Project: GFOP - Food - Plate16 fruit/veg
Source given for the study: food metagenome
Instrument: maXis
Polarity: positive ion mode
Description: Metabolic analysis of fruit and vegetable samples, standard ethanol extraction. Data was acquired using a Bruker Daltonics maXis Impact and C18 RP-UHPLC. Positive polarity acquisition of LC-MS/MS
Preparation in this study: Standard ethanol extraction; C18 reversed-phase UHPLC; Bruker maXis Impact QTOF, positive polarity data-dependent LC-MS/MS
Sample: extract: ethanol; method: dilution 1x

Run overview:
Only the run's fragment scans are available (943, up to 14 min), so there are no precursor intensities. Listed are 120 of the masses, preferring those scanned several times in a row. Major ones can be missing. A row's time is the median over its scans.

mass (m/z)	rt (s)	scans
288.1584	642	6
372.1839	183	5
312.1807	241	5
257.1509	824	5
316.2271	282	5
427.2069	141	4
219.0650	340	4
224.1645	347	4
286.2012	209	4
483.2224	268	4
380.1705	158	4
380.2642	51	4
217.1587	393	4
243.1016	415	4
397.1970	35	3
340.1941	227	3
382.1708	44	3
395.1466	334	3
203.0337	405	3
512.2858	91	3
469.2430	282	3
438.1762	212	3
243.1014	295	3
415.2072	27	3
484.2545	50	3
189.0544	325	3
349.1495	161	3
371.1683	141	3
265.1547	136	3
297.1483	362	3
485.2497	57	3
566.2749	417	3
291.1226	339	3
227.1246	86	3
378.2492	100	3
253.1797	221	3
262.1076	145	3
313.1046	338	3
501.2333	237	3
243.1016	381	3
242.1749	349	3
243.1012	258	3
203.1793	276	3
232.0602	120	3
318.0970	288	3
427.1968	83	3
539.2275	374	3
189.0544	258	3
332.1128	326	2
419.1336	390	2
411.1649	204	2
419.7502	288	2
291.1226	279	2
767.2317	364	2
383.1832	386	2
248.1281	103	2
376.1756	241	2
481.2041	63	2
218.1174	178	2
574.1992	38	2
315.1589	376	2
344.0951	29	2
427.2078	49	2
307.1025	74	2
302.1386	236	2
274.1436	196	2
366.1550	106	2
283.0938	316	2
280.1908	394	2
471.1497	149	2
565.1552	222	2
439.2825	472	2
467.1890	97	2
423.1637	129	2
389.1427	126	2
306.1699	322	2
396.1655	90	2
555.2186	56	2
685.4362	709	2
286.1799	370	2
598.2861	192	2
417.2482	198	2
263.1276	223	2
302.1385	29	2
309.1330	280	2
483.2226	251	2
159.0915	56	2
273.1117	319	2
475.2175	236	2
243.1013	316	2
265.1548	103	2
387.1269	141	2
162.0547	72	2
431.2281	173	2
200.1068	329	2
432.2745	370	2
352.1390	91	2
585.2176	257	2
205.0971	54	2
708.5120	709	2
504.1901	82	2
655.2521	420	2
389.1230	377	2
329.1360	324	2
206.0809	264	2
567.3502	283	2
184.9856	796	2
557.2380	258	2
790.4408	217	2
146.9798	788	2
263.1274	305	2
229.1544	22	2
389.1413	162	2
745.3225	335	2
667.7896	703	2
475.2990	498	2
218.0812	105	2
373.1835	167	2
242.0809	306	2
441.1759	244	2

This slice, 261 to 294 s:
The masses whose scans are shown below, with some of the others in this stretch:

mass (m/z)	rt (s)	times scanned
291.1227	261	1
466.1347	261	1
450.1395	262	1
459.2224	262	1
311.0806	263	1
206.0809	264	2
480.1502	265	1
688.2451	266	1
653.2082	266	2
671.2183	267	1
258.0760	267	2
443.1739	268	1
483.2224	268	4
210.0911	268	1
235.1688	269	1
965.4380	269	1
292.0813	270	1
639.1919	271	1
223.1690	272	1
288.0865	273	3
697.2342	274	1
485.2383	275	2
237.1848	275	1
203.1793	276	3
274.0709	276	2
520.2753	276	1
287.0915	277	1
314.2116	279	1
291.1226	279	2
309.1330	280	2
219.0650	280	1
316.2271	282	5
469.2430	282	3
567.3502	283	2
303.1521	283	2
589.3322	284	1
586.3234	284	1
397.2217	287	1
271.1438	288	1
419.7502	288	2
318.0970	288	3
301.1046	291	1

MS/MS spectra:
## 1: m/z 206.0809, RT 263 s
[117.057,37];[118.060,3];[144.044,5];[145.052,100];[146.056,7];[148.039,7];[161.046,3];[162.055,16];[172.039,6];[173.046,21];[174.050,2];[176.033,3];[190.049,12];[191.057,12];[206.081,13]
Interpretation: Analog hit: 3-ethyl-6-hydroxyphthalide | CCC1OC(=O)c2cc(O)ccc21 | [M+CH3CN+H]+ | delta -14.0157 | -CH2. So [M+CH3CN+H]+ of C9H8O3. Probably one CH2 fewer (demethylated form or lower homolog); the site is not known. The link is tentative.
Peaks: 117.057 = C8H7N+•; 144.044 = C9H6NO+ (loss of C2H6O2); 145.052 = C9H7NO+•; 148.039 = C8H6NO2+ (loss of C3H6O); 162.055 = C9H8NO2+ (loss of C2H4O); 172.039 = C10H6NO2+; 173.046 = C10H7NO2+•; 176.033 = C9H6NO3+ (loss of C2H6); 190.049 = C10H8NO3+ (loss of CH4); 191.057 = C10H9NO3+•; 206.081 = C11H12NO3+ precursor

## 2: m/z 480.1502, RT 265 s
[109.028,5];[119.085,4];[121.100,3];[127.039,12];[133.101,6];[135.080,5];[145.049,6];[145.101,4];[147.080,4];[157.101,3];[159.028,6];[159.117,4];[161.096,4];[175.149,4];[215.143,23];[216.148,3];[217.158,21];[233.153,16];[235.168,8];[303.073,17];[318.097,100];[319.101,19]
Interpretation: C22H26NO11+; most likely C22H25NO11 as [M+H]+. No structure assigned. Estimated probability 0.97.
Peaks: 109.028 = C6H5O2+; 127.039 = C6H7O3+; 133.101 = C10H13+; 135.080 = C9H11O+; 145.049 = C6H9O4+; 145.101 = C11H13+; 147.080 = C10H11O+; 159.028 = C6H7O5+; 159.117 = C12H15+; 161.096 = C11H13O+; 215.143 = C15H19O+; 217.158 = C15H21O+; 233.153 = C15H21O2+; 303.073 = C15H13NO6+•; 318.097 = C16H16NO6+ (loss of C6H10O5)

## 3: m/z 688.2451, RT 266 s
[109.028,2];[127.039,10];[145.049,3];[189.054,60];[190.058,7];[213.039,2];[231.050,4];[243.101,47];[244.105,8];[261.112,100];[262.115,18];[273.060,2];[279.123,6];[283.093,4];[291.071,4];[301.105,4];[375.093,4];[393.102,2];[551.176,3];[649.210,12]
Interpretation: C30H42NO17+; most likely C30H38O17 as [M+NH4]+. No structure assigned. Estimated probability 0.98.
Peaks: 127.039 = C6H7O3+; 189.054 = C11H9O3+; 243.101 = C15H15O3+; 261.112 = C15H17O4+; 279.123 = C15H19O5+

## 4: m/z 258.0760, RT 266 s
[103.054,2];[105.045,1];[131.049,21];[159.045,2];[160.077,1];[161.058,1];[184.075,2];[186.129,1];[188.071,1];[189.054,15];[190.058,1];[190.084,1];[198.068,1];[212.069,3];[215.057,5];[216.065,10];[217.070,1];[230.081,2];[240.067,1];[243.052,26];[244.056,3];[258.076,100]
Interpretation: C14H12NO4+; most likely C14H11NO4 as [M+H]+. No structure assigned. Estimated probability 0.98. Class: Quinolines and derivatives.
Peaks: 103.054 = C8H7+ (loss of C6H5NO4); 131.049 = C9H7O+ (loss of C5H5NO3); 161.058 = C10H9O2+ (loss of C4H3NO2); 184.075 = C12H10NO+ (loss of C2H2O3); 188.071 = C11H10NO2+ (loss of C3H2O2); 189.054 = C11H9O3+ (loss of C3H3NO); 212.069 = C13H10NO2+ (loss of CH2O2); 215.057 = C12H9NO3+•; 216.065 = C12H10NO3+ (loss of C2H2O); 230.081 = C13H12NO3+ (loss of CO); 243.052 = C13H9NO4+•; 258.076 = C14H12NO4+ precursor

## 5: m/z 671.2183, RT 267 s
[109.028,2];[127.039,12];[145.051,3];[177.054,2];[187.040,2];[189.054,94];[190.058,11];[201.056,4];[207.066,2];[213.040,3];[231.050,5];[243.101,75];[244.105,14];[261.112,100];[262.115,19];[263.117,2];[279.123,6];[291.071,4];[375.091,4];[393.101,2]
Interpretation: Appears at about the same time as scan 3, and the two masses fit one molecule, C30H38O17, as [M+NH4]+ there and [M+H]+ here. That would make the ion C30H39O17+.
Peaks: 127.039 = C6H7O3+; 189.054 = C11H9O3+; 231.050 = C9H11O7+; 243.101 = C15H15O3+; 261.112 = C15H17O4+; 279.123 = C15H19O5+

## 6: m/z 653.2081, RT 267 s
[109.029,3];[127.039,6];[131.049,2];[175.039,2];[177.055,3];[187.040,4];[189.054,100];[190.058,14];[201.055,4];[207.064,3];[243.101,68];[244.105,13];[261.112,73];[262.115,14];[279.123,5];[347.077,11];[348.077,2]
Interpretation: Elutes with scan 3, and together they fit one molecule, C30H38O17, as [M+NH4]+ there and [M+H-H2O]+ here. So this ion is probably C30H37O16+.
Peaks: 127.039 = C6H7O3+; 189.054 = C11H9O3+; 243.101 = C15H15O3+; 261.112 = C15H17O4+; 347.077 = C17H15O8+

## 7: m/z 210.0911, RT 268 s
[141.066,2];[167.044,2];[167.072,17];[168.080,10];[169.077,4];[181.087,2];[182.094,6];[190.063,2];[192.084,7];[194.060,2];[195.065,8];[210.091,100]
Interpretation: C14H12NO+; most likely C14H11NO as [M+H]+. No structure assigned.

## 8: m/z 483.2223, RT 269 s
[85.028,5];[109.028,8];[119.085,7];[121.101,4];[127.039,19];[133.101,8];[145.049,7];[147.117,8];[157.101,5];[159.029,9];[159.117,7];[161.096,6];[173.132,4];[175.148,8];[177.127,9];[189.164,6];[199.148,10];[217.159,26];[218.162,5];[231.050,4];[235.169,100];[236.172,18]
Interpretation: Composition C24H35O10+; not identified further. Estimated probability 0.97. Class: Prenol lipids.
Peaks: 85.028 = C4H5O2+; 109.028 = C6H5O2+; 119.085 = C9H11+; 121.101 = C9H13+; 127.039 = C6H7O3+; 133.101 = C10H13+; 145.049 = C6H9O4+; 147.117 = C11H15+; 157.101 = C12H13+; 159.029 = C6H7O5+; 159.117 = C12H15+; 161.096 = C11H13O+; 173.132 = C13H17+; 175.148 = C13H19+; 177.127 = C12H17O+; 189.164 = C14H21+; 199.148 = C15H19+; 217.159 = C15H21O+; 231.050 = C9H11O7+; 235.169 = C15H23O2+

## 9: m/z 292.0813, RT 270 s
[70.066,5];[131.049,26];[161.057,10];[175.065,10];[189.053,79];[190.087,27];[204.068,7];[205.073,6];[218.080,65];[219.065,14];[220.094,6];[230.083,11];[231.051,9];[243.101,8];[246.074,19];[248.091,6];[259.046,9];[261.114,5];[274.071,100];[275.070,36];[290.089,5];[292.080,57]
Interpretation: Composition C14H14NO6+; not identified further. Estimated probability 0.97.
Peaks: 70.066 = C4H8N+; 131.049 = C9H7O+ (loss of C5H7NO5); 190.087 = C11H12NO2+ (loss of C3H2O4); 218.080 = C12H12NO3+ (loss of C2H2O3); 219.065 = C12H11O4+ (loss of C2H3NO2); 248.091 = C13H14NO4+ (loss of CO2); 274.071 = C14H12NO5+ (loss of H2O); 292.080 = C14H14NO6+ precursor

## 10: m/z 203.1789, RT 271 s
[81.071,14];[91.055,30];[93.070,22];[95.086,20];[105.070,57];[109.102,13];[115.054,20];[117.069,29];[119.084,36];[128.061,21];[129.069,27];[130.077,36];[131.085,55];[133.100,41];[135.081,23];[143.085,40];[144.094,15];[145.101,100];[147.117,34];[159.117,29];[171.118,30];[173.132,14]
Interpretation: Composition C15H23+; not identified further. Estimated probability 1.00.
Peaks: 81.071 = C6H9+ (loss of C9H14); 91.055 = C7H7+ (loss of C8H16); 93.070 = C7H9+ (loss of C8H14); 95.086 = C7H11+ (loss of C8H12); 105.070 = C8H9+ (loss of C7H14); 109.102 = C8H13+ (loss of C7H10); 117.069 = C9H9+ (loss of C6H14); 131.085 = C10H11+ (loss of C5H12); 133.100 = C10H13+ (loss of C5H10); 145.101 = C11H13+ (loss of C4H10); 147.117 = C11H15+ (loss of C4H8); 159.117 = C12H15+ (loss of C3H8); 173.132 = C13H17+ (loss of C2H6)

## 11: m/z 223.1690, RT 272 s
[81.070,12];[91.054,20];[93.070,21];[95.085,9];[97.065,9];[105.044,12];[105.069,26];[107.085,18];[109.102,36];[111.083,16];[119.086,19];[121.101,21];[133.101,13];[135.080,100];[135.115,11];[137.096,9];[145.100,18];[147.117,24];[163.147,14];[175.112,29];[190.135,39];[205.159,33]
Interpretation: C14H23O2+; most likely C14H22O2 as [M+H]+. No structure assigned. Estimated probability 0.94.
Peaks: 81.070 = C6H9+ (loss of C8H14O2); 91.054 = C7H7+ (loss of C7H16O2); 93.070 = C7H9+ (loss of C7H14O2); 95.085 = C7H11+ (loss of C7H12O2); 97.065 = C6H9O+ (loss of C8H14O); 105.069 = C8H9+ (loss of C6H14O2); 107.085 = C8H11+ (loss of C6H12O2); 109.102 = C8H13+ (loss of C6H10O2); 119.086 = C9H11+ (loss of C5H12O2); 121.101 = C9H13+ (loss of C5H10O2); 133.101 = C10H13+ (loss of C4H10O2); 135.080 = C9H11O+ (loss of C5H12O); 137.096 = C9H13O+ (loss of C5H10O); 145.100 = C11H13+; 147.117 = C11H15+ (loss of C3H8O2); 163.147 = C12H19+ (loss of C2H4O2); 175.112 = C12H15O+; 190.135 = C13H18O+•; 205.159 = C14H21O+ (loss of H2O)

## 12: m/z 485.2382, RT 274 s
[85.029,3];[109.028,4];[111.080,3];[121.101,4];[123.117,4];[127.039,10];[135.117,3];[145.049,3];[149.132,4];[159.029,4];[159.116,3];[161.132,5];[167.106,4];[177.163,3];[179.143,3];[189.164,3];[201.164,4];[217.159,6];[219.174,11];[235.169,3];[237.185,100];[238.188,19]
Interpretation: Composition C24H37O10+; not identified further. Estimated probability 0.99.
Peaks: 123.117 = C9H15+; 127.039 = C6H7O3+; 159.029 = C6H7O5+; 161.132 = C12H17+; 201.164 = C15H21+; 217.159 = C15H21O+; 219.174 = C15H23O+; 237.185 = C15H25O2+

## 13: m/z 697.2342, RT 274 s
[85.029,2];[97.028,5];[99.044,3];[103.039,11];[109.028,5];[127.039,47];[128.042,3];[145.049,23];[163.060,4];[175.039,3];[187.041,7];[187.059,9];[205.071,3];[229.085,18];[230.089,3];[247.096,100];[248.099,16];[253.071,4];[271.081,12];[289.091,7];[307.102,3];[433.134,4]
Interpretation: C32H41O17+; most likely C32H40O17 as [M+H]+. No structure assigned. Estimated probability 0.94.
Peaks: 97.028 = C5H5O2+; 103.039 = C4H7O3+; 109.028 = C6H5O2+; 127.039 = C6H7O3+; 145.049 = C6H9O4+; 163.060 = C6H11O5+; 187.059 = C8H11O5+; 229.085 = C14H13O3+; 247.096 = C14H15O4+; 253.071 = C12H13O6+; 271.081 = C12H15O7+; 289.091 = C12H17O8+

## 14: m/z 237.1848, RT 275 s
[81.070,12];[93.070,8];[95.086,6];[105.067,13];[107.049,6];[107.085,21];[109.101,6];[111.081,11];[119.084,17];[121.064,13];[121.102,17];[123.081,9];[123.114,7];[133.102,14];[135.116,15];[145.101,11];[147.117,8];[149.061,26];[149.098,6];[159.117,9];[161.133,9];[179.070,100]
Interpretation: Composition C15H25O2+; not identified further. Much of the strong signal is not assigned to this ion.

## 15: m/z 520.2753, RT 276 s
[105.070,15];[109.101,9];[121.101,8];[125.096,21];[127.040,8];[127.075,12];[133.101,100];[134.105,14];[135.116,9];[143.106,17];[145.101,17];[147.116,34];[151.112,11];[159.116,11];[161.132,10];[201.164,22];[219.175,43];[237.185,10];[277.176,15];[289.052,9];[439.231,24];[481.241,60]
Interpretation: Tentative composition C24H42NO11+. Estimated probability 0.80.
Peaks: 105.070 = C8H9+; 109.101 = C8H13+; 121.101 = C9H13+; 125.096 = C8H13O+; 127.040 = C6H7O3+; 127.075 = C7H11O2+; 133.101 = C10H13+; 135.116 = C10H15+; 143.106 = C8H15O2+; 145.101 = C11H13+; 147.116 = C11H15+; 151.112 = C10H15O+; 159.116 = C12H15+; 161.132 = C12H17+; 201.164 = C15H21+; 219.175 = C15H23O+; 237.185 = C15H25O2+; 439.231 = C23H35O8+

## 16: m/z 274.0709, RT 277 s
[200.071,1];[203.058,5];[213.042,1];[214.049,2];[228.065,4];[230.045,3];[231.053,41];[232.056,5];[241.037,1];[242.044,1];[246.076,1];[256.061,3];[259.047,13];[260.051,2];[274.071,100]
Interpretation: C14H12NO5+; most likely C14H11NO5 as [M+H]+. No structure assigned. Estimated probability 0.99.
Peaks: 203.058 = C11H9NO3+•; 214.049 = C12H8NO3+ (loss of C2H4O2); 228.065 = C13H10NO3+ (loss of CH2O2); 230.045 = C12H8NO4+ (loss of C2H4O); 231.053 = C12H9NO4+•; 256.061 = C14H10NO4+ (loss of H2O); 259.047 = C13H9NO5+•; 274.071 = C14H12NO5+ precursor

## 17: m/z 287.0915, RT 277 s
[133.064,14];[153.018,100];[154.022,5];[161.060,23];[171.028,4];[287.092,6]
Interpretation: Putatively isosakuranetin (C16H14O5, [M+H]+): COc1ccc(C2CC(=O)c3c(O)cc(O)cc3O2)cc1. (Phenylpropanoids and polyketides / Flavonoids).
Peaks: 133.064 = C9H9O+ (loss of C7H6O4); 153.018 = C7H5O4+ (loss of C9H10O); 161.060 = C10H9O2+ (loss of C6H6O3); 287.092 = C16H15O5+ precursor

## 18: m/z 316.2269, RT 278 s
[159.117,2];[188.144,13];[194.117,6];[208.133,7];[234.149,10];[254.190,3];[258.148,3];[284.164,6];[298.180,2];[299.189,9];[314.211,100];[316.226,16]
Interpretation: C20H30NO2+; most likely C20H29NO2 as [M+H]+. No structure assigned.

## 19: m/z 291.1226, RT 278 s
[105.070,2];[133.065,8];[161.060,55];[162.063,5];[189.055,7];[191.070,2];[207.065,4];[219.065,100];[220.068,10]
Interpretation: C16H19O5+; most likely C16H18O5 as [M+H]+. No structure assigned. Estimated probability 0.84. Class: Coumarins and derivatives.
Peaks: 133.065 = C9H9O+ (loss of C7H10O4); 161.060 = C10H9O2+ (loss of C6H10O3); 189.055 = C11H9O3+ (loss of C5H10O2); 207.065 = C11H11O4+ (loss of C5H8O); 219.065 = C12H11O4+ (loss of C4H8O)
Possible structures (probability): Isosibiricin, COc1cc(OC)c2ccc(=O)oc2c1CC(=O)C(C)C as [M+H]+: 0.10; Sibiricin, COc1cc(OC)c2ccc(=O)oc2c1CC1OC1(C)C as [M+H]+: 0.04; Isomexoticin, COc1cc(OC)c2ccc(=O)oc2c1CC(O)C(C)(C)O as [M+H-H2O]+: 0.03; none of these: 0.83

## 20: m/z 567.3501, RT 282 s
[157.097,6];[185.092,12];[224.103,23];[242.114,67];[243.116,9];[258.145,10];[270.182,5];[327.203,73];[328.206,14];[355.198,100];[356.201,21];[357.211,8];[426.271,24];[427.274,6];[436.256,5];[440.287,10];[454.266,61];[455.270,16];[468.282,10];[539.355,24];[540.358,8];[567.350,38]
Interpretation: C27H47N6O7+; most likely C27H46N6O7 as [M+H]+. No structure assigned. Estimated probability 1.00. Class: Carboxylic acids and derivatives.
Peaks: 157.097 = C7H13N2O2+; 185.092 = C8H13N2O3+; 224.103 = C10H14N3O3+; 242.114 = C10H16N3O4+; 258.145 = C11H20N3O4+; 270.182 = C13H24N3O3+; 327.203 = C15H27N4O4+; 355.198 = C16H27N4O5+; 426.271 = C20H36N5O5+ (loss of C7H11NO2); 454.266 = C21H36N5O6+ (loss of C6H11NO); 468.282 = C22H38N5O6+ (loss of C5H9NO); 539.355 = C26H47N6O6+ (loss of CO); 567.350 = C27H47N6O7+ precursor
Possible structures for C27H46N6O7 [M+H]+ (probability): Cyclo(glycylleucylvalylleucylprolylseryl), CC(C)CC1N=C(O)C(C(C)C)N=C(O)C(CC(C)C)N=C(O)CN=C(O)C(CO)N=C(O)C2CCCN2C1=O: 0.09; CCC(C)C1NC(=O)CNC(=O)C(CO)NC(=O)C2CCCN2C(=O)C(C(C)CC)NC(=O)C(C(C)C)NC1=O (in silico): 0.06; none of these: 0.85

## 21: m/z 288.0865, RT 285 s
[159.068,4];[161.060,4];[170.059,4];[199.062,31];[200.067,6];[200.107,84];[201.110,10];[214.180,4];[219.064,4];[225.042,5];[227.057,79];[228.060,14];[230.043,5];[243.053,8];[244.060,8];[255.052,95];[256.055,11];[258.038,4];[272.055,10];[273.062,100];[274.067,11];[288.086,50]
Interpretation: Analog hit: 2-hydroxy-1,3-dimethoxy-10-methylacridin-9-one | COc1cc2c(c(OC)c1O)c(=O)c1ccccc1n2C | [M+H]+ | delta +1.9793 | +O -CH2. That gives C15H13NO5 ([M+H]+). The scaffold is a hypothesis.
Peaks: 170.059 = C11H8NO+ (loss of C4H6O4); 199.062 = C12H9NO2+•; 227.057 = C13H9NO3+•; 244.060 = C13H10NO4+ (loss of C2H4O); 255.052 = C14H9NO4+•; 272.055 = C14H10NO5+ (loss of CH4); 273.062 = C14H11NO5+•; 288.086 = C15H14NO5+ precursor

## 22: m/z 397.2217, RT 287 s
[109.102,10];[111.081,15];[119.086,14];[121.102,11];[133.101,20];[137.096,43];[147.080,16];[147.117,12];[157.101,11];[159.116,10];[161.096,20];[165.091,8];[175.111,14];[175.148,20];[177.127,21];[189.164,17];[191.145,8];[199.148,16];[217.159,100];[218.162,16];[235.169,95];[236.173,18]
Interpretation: C21H33O7+; most likely C21H32O7 as [M+H]+. No structure assigned. Estimated probability 0.94.
Peaks: 111.081 = C7H11O+; 119.086 = C9H11+; 121.102 = C9H13+; 133.101 = C10H13+; 137.096 = C9H13O+; 147.080 = C10H11O+; 147.117 = C11H15+; 157.101 = C12H13+; 159.116 = C12H15+; 161.096 = C11H13O+; 165.091 = C10H13O2+; 175.111 = C12H15O+; 175.148 = C13H19+; 177.127 = C12H17O+; 189.164 = C14H21+; 199.148 = C15H19+ (loss of C6H14O7); 217.159 = C15H21O+ (loss of C6H12O6); 235.169 = C15H23O2+ (loss of C6H10O5)

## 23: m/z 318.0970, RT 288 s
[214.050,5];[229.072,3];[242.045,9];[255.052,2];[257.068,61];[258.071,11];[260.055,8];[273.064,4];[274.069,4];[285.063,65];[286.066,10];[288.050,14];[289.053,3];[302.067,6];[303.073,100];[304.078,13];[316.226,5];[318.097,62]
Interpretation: C16H16NO6+; most likely C16H15NO6 as [M+H]+. No structure assigned. Estimated probability 1.00. Class: Quinolines and derivatives.
Peaks: 214.050 = C12H8NO3+ (loss of C4H8O3); 242.045 = C13H8NO4+ (loss of C3H8O2); 257.068 = C14H11NO4+•; 260.055 = C13H10NO5+ (loss of C3H6O); 285.063 = C15H11NO5+•; 288.050 = C14H10NO6+ (loss of C2H6); 302.067 = C15H12NO6+ (loss of CH4); 303.073 = C15H13NO6+•; 318.097 = C16H16NO6+ precursor

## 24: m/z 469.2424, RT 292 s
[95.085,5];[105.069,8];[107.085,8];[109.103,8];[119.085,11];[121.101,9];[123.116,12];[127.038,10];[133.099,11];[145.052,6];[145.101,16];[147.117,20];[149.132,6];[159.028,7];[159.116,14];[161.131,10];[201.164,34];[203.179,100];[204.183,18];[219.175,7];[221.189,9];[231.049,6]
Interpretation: Composition C24H37O9+; not identified further. Estimated probability 0.99.
Peaks: 95.085 = C7H11+; 105.069 = C8H9+; 107.085 = C8H11+; 119.085 = C9H11+; 121.101 = C9H13+; 123.116 = C9H15+; 127.038 = C6H7O3+; 145.101 = C11H13+; 147.117 = C11H15+; 149.132 = C11H17+; 159.116 = C12H15+; 161.131 = C12H17+; 201.164 = C15H21+; 203.179 = C15H23+; 219.175 = C15H23O+; 221.189 = C15H25O+; 231.049 = C9H11O7+

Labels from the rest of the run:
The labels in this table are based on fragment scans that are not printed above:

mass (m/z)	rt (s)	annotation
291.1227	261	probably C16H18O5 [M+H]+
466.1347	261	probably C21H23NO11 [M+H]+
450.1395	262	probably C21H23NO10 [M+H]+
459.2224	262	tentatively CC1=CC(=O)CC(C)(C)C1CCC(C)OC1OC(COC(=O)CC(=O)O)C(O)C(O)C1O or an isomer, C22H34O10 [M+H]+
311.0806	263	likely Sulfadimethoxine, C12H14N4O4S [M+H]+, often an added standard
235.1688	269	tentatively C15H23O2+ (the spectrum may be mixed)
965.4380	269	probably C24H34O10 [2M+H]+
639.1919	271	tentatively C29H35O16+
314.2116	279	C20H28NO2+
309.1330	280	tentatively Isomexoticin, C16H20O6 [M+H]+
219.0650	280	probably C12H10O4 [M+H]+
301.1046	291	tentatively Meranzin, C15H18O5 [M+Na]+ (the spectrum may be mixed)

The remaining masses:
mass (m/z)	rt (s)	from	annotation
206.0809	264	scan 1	probably C9H8O3 [M+CH3CN+H]+
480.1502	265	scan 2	probably C22H25NO11 [M+H]+
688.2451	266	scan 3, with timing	probably [M+NH4]+ of the molecule that gives 671.2183 (C30H38O17)
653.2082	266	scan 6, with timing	probably [M+H-H2O]+ of the molecule that gives 671.2183 (C30H38O17)
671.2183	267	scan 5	probably C30H38O17 [M+H]+
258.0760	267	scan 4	probably C14H11NO4 [M+H]+
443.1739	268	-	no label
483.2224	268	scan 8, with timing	probably [M+H]+ of the molecule that gives 965.4380 (C24H34O10)
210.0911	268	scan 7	probably C14H11NO [M+H]+
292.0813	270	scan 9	C14H14NO6+
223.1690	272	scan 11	probably C14H22O2 [M+H]+
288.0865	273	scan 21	probably C15H13NO5 [M+H]+
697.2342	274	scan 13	probably C32H40O17 [M+H]+
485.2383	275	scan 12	C24H37O10+
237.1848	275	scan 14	probably C15H25O2+ (the spectrum may be mixed)
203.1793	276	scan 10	C15H23+
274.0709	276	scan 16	probably C14H11NO5 [M+H]+
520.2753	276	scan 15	tentatively C24H42NO11+
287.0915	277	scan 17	putatively isosakuranetin, C16H14O5 [M+H]+
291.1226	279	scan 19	probably C16H18O5 [M+H]+
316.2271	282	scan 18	probably C20H29NO2 [M+H]+
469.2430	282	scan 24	C24H37O9+
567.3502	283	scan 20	probably C27H46N6O7 [M+H]+
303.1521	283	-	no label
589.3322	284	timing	probably [M+Na]+ of the molecule that gives 567.3502 (C27H46N6O7)
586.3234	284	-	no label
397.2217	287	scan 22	probably C21H32O7 [M+H]+
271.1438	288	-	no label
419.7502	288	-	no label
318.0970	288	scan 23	probably C16H15NO6 [M+H]+

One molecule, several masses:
- At 267 s, 3 masses probably come from one molecule, C30H38O17: 671.2183 [M+H]+, 688.2451 [M+NH4]+ and 653.2082 [M+H-H2O]+.
- At 269 s, 2 masses probably come from one molecule, C24H34O10: 965.4380 [2M+H]+ and 483.2224 [M+H]+.
- At 283 s, 2 masses probably come from one molecule, C27H46N6O7: 567.3502 [M+H]+ and 589.3322 [M+Na]+.